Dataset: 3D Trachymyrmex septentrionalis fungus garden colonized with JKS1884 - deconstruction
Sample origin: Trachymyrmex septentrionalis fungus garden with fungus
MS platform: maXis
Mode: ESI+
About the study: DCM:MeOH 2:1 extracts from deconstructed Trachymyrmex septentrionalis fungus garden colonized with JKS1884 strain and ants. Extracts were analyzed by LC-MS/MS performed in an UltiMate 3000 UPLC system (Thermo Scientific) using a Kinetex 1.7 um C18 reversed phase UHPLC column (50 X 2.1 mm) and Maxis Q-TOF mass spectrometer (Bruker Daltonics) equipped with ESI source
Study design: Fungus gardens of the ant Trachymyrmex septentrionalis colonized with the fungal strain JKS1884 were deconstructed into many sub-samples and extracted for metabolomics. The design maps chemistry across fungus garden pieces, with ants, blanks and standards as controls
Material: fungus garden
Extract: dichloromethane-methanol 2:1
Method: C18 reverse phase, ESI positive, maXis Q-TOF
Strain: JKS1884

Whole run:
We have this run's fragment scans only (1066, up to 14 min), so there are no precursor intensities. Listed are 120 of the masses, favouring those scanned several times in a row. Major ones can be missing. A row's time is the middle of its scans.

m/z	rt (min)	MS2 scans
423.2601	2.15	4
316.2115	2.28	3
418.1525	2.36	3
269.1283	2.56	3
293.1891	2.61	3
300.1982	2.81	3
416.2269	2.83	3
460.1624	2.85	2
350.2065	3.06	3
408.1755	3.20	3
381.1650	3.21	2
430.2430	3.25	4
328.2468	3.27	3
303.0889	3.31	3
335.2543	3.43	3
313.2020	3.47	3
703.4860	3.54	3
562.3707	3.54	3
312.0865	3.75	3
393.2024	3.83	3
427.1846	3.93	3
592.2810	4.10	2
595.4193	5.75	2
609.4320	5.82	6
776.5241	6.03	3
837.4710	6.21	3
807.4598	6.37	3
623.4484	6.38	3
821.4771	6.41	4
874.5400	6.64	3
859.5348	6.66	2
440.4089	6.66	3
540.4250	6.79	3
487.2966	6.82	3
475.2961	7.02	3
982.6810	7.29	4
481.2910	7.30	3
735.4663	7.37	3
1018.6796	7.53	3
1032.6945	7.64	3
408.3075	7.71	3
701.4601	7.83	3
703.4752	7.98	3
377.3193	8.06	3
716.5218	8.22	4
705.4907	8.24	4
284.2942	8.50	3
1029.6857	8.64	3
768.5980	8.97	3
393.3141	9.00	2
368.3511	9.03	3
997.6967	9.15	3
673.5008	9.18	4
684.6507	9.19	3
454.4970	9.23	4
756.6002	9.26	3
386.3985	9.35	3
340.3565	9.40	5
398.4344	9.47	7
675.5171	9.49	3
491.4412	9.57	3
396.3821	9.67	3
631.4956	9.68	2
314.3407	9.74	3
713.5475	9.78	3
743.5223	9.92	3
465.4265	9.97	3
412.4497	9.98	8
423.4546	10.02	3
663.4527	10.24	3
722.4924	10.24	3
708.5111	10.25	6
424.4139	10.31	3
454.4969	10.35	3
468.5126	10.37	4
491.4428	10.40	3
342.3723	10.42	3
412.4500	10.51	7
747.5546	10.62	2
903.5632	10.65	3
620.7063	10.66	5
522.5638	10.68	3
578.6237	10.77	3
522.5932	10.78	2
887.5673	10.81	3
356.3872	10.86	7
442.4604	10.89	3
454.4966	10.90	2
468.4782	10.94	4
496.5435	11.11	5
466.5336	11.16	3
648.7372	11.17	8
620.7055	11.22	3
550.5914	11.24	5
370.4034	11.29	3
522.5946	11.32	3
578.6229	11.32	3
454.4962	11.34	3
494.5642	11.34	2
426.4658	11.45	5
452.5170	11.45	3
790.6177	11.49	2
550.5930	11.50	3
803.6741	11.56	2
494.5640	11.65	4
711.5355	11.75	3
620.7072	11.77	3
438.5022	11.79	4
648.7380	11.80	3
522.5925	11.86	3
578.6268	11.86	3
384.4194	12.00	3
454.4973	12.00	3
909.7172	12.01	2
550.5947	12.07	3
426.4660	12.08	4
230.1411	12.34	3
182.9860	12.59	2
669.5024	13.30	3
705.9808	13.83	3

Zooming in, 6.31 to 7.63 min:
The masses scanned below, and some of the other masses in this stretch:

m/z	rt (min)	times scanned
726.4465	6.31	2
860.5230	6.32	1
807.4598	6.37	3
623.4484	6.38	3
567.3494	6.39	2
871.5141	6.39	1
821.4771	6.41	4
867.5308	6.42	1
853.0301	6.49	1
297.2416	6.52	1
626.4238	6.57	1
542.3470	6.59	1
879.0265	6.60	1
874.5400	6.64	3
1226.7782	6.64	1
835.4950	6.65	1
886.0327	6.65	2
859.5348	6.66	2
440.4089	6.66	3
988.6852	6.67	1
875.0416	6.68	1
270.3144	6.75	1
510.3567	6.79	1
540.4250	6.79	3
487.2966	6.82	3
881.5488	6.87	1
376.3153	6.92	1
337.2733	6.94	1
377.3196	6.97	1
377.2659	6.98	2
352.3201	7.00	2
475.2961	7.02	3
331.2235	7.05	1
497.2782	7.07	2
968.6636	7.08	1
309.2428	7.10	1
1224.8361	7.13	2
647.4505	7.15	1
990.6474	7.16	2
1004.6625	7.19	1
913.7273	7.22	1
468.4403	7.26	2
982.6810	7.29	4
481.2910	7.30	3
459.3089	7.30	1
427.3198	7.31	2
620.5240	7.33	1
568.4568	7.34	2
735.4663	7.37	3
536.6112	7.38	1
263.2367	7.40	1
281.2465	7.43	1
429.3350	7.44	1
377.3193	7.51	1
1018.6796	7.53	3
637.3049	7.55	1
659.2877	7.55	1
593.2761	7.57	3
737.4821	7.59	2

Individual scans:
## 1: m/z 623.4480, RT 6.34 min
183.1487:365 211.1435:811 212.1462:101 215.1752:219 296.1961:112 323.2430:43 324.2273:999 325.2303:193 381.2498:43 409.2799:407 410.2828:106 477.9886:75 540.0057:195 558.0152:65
Ion C32H59N6O6+, likely [M+H]+ of C32H58N6O6; structure open.
Chance of each structure for C32H58N6O6 [M+H]+: CCC(C)C(NC(=O)C1CCCN1)C(=O)NC(CC(C)C)C(=O)NC(C)(C)C(=O)N1CCCC1C(=O)NC(CO)CC(C)C, p=20%; not listed, p=80%
Fragment ions: 183.1487 C10H19N2O+; 211.1435 C11H19N2O2+; 215.1752 C11H23N2O2+; 296.1961 C15H26N3O3+; 381.2498 C19H33N4O4+; 409.2799 C21H37N4O4+

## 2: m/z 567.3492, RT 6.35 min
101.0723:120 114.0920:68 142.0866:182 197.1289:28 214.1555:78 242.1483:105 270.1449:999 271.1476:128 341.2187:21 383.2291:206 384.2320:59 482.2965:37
Small ions: 142.0866 C7H12NO2+, 114.0920 C6H12NO+. Formula: undetermined. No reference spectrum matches.

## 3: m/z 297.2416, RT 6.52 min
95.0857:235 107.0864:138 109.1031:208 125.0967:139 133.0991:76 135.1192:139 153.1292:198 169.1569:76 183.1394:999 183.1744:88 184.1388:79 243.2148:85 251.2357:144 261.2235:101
Composition C18H33O3+; not identified further. A better scan would help confirm this.

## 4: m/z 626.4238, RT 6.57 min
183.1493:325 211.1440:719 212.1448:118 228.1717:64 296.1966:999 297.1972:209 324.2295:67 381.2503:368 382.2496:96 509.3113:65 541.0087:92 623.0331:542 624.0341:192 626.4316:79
Tentative composition C30H56N7O7+.
Chance of each structure for C30H55N7O7 [M+H]+: CC(C)CC(CO)NC(=O)C(CCC(N)=O)NC(=O)C(C)(C)NC(=O)C(C)(C)NC(=O)C(CC(C)C)NC(=O)C1CCCN1 (in silico), p=10%; not listed, p=90%
Fragment ions: 183.1493 C10H19N2O+; 211.1440 C11H19N2O2+; 228.1717 C11H22N3O2+; 296.1966 C15H26N3O3+; 324.2295 C17H30N3O3+; 381.2503 C19H33N4O4+; 626.4316 C30H56N7O7+ precursor

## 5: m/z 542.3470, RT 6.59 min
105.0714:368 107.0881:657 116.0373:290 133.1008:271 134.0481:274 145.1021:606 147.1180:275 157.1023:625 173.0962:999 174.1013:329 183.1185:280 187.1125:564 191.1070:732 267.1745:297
Tentative composition C32H48NO6+. A better scan would help confirm this.
Fragment ions: 133.1008 C10H13+; 145.1021 C11H13+; 157.1023 C12H13+; 173.0962 C12H13O+; 187.1125 C13H15O+; 191.1070 C12H15O2+; 267.1745 C19H23O+

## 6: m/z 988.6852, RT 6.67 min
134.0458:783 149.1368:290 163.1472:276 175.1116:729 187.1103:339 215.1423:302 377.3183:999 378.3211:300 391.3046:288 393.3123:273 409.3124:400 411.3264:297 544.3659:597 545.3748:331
Tentative composition C53H99NO13P+.
Fragment ions: 175.1116 C12H15O+; 215.1423 C15H19O+; 377.3183 C21H46O3P+; 391.3046 C21H43O6+; 393.3123 C21H46O4P+; 409.3124 C28H41O2+; 411.3264 C28H43O2+; 545.3748 C32H51NO6+•

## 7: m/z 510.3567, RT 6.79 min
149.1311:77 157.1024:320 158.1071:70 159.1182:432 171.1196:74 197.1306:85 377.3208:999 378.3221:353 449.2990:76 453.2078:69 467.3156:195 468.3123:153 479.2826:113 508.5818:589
Tentative composition C32H48NO4+. A better scan would help confirm this.

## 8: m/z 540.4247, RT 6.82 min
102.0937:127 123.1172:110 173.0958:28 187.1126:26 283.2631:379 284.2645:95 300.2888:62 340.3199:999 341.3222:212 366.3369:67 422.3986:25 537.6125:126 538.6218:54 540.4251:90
Ion C31H58NO6+, likely [M+H]+ of C31H57NO6; structure open. Class: Fatty Acyls.
Chance of each structure for C31H57NO6 [M+H]+: CCCCCCCCCCCCCCCC(=O)OCCN1C(C)(C)CC(OC(=O)CCC(=O)O)CC1(C)C (in silico), p=23%; not listed, p=77%
Fragment ions: 123.1172 C9H15+; 283.2631 C18H35O2+; 300.2888 C18H38NO2+; 340.3199 C21H42NO2+; 366.3369 C23H44NO2+; 540.4251 C31H58NO6+ precursor

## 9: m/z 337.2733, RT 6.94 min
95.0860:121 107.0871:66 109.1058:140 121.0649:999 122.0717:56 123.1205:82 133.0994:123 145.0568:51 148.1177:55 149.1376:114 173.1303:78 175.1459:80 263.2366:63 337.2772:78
Tentative composition C21H37O3+.
Chance of each structure for C21H36O3 [M+H]+: Pregnanetriol, CC(O)C1(O)CCC2C3CCC4CC(O)CCC4(C)C3CCC21C, p=34%; COCOC(C)(C)C(C)C=CC(C)C1CCC2C(=O)CCCC21C, p=19%; not listed, p=47%
Fragment ions: 95.0860 C7H11+; 121.0649 C8H9O+; 263.2366 C18H31O+; 337.2772 C21H37O3+ precursor

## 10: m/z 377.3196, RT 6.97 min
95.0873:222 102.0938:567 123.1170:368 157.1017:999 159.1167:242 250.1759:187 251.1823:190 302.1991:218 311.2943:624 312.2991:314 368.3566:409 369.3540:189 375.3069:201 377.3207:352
Tentative composition C28H41+. A better scan would help confirm this. Some main peaks are unassigned, so the spectrum may be mixed.

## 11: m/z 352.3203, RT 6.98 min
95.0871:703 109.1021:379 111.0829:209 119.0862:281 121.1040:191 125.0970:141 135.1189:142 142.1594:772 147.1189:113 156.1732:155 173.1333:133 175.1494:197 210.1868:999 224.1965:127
Tentative composition C22H42NO2+. A better scan would help confirm this.

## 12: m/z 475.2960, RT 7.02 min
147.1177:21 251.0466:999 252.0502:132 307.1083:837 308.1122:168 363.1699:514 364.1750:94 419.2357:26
Ion C28H44O4P+, likely [M+H]+ of C28H43O4P; structure open. Class: Organic phosphoric acids and derivatives.
Fragment ions: 251.0466 C12H12O4P+; 307.1083 C16H20O4P+

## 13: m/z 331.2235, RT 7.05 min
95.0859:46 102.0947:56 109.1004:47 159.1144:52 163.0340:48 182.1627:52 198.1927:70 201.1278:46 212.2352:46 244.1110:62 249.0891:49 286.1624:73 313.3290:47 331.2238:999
Composition C19H32NaO3+; not identified further. This ion alone may not settle the call.

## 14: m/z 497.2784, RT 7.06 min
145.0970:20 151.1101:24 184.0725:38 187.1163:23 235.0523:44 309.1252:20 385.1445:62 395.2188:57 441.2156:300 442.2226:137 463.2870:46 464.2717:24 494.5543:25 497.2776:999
Comes out with scan 12, and together they fit one molecule, C28H43O4P, as [M+H]+ there and [M+Na]+ here. So this ion is probably C28H43NaO4P+.
Fragment ions: 151.1101 C8H16NaO+; 309.1252 C16H22O4P+; 441.2156 C24H35NaO4P+; 442.2226 C24H36NaO4P+•; 497.2776 C28H43NaO4P+ precursor

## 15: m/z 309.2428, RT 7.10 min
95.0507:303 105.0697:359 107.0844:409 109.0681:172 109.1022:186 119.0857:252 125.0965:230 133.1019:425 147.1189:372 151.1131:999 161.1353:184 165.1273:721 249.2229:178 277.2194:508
Composition C19H33O3+; not identified further.

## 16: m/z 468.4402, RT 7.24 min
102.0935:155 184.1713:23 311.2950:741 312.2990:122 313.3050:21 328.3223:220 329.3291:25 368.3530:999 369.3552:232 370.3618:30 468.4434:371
Tentatively CCCCCCCCCCCCCCCCCC(=O)OCCN1C(C)(C)CC(O)CC1(C)C or a related isomer (C29H57NO3, [M+H]+). Class: Fatty Acyls.
Fragment ions: 311.2950 C20H39O2+; 328.3223 C20H42NO2+; 368.3530 C23H46NO2+; 468.4434 C29H58NO3+ precursor

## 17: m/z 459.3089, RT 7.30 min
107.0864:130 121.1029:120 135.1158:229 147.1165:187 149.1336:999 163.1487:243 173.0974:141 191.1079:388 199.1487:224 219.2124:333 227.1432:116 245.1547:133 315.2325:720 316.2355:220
Ion C28H43O5+, likely [M+H]+ of C28H42O5; structure open.
Chance of each structure for C28H42O5 [M+H]+: Chaxine B, CC(C)C(C)C=CC(C)C1CCC2C(=CC(=O)OC3(C)CCC(O)CC3=O)C(=O)CCC21C, p=19%; not listed, p=81%
Fragment ions: 107.0864 C8H11+; 147.1165 C11H15+; 149.1336 C11H17+; 163.1487 C12H19+; 191.1079 C12H15O2+; 199.1487 C15H19+; 227.1432 C16H19O+; 245.1547 C16H21O2+; 315.2325 C21H31O2+

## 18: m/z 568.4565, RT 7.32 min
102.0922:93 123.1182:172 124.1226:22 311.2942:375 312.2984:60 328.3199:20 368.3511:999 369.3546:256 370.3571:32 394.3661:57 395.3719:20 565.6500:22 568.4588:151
Ion C33H62NO6+, likely [M+H]+ of C33H61NO6; structure open.
Chance of each structure for C33H61NO6 [M+H]+: CCCCCCCCCCCCCCCCCC(=O)OCCN1C(C)(C)CC(OC(=O)CCC(=O)O)CC1(C)C (in silico), p=21%; not listed, p=79%
Fragment ions: 102.0922 C5H12NO+; 311.2942 C20H39O2+; 368.3511 C23H46NO2+; 394.3661 C25H48NO2+; 568.4588 C33H62NO6+ precursor

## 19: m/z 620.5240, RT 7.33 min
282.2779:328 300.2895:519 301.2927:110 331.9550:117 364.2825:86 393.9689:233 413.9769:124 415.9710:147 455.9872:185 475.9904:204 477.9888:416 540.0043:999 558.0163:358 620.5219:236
Tentative composition C38H70NO5+. Some main peaks are unassigned, so the spectrum may be mixed.

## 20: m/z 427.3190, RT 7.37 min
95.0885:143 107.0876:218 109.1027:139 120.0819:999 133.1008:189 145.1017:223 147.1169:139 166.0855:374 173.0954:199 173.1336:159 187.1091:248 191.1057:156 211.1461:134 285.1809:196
Small ions: 173.1336 C13H17+, 147.1169 C11H15+, 145.1017 C11H13+, 133.1008 C10H13+. Formula: undetermined. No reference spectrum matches.

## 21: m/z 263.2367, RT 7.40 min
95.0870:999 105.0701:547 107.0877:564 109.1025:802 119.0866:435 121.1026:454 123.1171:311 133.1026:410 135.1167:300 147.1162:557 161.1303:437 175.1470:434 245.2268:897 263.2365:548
Composition C18H31O+; not identified further. A better scan would help confirm this.

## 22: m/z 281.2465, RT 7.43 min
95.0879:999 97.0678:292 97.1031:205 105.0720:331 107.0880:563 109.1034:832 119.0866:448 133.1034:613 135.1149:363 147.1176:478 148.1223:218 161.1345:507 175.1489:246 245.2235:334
Composition C18H33O2+; not identified further. A better scan would help confirm this. Some main peaks are unassigned, so the spectrum may be mixed.

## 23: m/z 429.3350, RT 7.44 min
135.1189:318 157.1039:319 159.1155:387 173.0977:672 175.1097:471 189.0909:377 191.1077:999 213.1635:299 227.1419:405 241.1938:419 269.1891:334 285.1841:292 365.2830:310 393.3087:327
Ion C28H45O3+, likely [M+H]+ of C28H44O3; structure open.

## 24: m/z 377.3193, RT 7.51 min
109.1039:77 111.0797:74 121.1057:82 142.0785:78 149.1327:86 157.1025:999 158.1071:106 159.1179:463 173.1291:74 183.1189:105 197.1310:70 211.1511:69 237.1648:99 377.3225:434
Composition C28H41+; not identified further. A better scan would help confirm this.

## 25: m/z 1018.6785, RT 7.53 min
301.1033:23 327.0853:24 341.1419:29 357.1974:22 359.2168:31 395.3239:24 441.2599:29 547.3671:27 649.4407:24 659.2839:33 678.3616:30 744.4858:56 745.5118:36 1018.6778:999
Likely Surfactin C, CC(C)CCCCCCCCCC1CC(O)=NC(CCC(=O)O)C(O)=NC(CC(C)C)C(O)=NC(CC(C)C)C(O)=NC(C(C)C)C(O)=NC(CC(=O)O)C(O)=NC(CC(C)C)C(O)=NC(CC(C)C)C(=O)O1 or a close isomer (C53H93N7O13, [M+H-H2O]+).
Chance of each structure for C53H93N7O13 [M+H-H2O]+: Surfactin C, CC(C)CCCCCCCCCC1CC(O)=NC(CCC(=O)O)C(O)=NC(CC(C)C)C(O)=NC(CC(C)C)C(O)=NC(C(C)C)C(O)=NC(CC(=O)O)C(O)=NC(CC(C)C)C(O)=NC(CC(C)C)C(=O)O1, p=34%; not listed, p=66%
Fragment ions: 395.3239 C18H43N4O5+; 678.3616 C34H52N3O11+; 1018.6778 C53H92N7O12+ precursor

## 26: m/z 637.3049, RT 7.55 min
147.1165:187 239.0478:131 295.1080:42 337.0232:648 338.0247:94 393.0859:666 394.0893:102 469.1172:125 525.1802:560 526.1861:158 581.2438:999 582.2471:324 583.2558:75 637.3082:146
Tentative composition C33H51O8P2+.
Chance of each structure for C33H50O8P2 [M+H]+: CC(C)(C)c1ccc(OP2(=O)OCC3(CO2)COP(=O)(Oc2ccc(C(C)(C)C)cc2C(C)(C)C)OC3)c(C(C)(C)C)c1, p=47%; not listed, p=53%
Fragment ions: 147.1165 C11H15+; 239.0478 C11H12O4P+; 337.0232 C11H15O8P2+; 393.0859 C15H23O8P2+; 469.1172 C21H27O8P2+; 525.1802 C25H35O8P2+; 581.2438 C29H43O8P2+; 583.2558 C29H45O8P2+; 637.3082 C33H51O8P2+ precursor

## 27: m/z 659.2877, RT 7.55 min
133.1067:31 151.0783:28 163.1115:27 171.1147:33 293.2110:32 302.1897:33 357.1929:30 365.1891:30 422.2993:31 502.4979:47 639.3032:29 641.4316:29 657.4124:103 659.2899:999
Formula: undetermined. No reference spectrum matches.

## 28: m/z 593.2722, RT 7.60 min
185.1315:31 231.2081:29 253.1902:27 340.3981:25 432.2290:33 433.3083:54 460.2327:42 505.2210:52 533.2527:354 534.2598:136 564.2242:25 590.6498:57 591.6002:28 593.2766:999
Tentative composition C32H42NaO9+.
Fragment ions: 533.2527 C30H38NaO7+; 593.2766 C32H42NaO9+ precursor

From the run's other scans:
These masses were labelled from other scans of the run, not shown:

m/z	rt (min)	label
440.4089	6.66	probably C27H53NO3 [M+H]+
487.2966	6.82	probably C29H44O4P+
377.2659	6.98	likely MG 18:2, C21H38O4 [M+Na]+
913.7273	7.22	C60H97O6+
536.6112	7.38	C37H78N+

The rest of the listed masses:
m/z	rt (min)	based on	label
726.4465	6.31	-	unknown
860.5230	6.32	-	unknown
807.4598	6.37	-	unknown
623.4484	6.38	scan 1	probably C32H58N6O6 [M+H]+
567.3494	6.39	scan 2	unknown
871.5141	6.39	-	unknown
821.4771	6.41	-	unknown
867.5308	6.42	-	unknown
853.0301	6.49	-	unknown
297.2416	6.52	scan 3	probably C18H33O3+
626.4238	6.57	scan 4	tentatively C30H56N7O7+
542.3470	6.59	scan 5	tentatively C32H48NO6+
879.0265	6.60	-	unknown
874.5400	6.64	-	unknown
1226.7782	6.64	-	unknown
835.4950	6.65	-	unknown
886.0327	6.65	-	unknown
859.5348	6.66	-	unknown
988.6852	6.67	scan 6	tentatively C53H99NO13P+
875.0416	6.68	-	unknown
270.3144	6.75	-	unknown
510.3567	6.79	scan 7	tentatively C32H48NO4+
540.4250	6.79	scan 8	probably C31H57NO6 [M+H]+
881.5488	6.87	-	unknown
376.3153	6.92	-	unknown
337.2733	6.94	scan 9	tentatively C21H37O3+
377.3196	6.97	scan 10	tentatively C28H41+ (the spectrum may be mixed)
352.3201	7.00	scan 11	tentatively C22H42NO2+
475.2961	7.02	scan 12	probably C28H43O4P [M+H]+
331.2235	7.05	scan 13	probably C19H32NaO3+
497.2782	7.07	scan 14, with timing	probably [M+Na]+ of the molecule that gives 475.2961 (C28H43O4P)
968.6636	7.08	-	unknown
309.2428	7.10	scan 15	probably C19H33O3+
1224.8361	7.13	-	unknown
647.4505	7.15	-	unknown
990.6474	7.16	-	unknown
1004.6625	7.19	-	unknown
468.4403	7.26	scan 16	tentatively CCCCCCCCCCCCCCCCCC(=O)OCCN1C(C)(C)CC(O)CC1(C)C or an isomer, C29H57NO3 [M+H]+, usually a lab contaminant
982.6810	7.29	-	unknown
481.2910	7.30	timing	probably [M+Na]+ of the molecule that gives 459.3089 (C28H42O5)
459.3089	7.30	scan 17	probably C28H42O5 [M+H]+
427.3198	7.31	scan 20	unknown
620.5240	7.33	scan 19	tentatively C38H70NO5+ (the spectrum may be mixed)
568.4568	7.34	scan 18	probably C33H61NO6 [M+H]+
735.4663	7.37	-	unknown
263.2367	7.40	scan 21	probably C18H31O+
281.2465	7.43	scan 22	probably C18H33O2+ (the spectrum may be mixed)
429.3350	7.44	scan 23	probably C28H44O3 [M+H]+
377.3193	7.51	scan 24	probably C28H41+
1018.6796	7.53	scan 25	likely Surfactin C or an isomer, C53H93N7O13 [M+H-H2O]+
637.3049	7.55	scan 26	tentatively C33H51O8P2+
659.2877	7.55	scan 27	unknown
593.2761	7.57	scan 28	tentatively C32H42NaO9+
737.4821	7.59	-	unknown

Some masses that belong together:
- At 7.02 min, 2 masses probably come from one molecule, C28H43O4P: 475.2961 [M+H]+ and 497.2782 [M+Na]+.
- At 7.30 min, 2 masses probably come from one molecule, C28H42O5: 459.3089 [M+H]+ and 481.2910 [M+Na]+.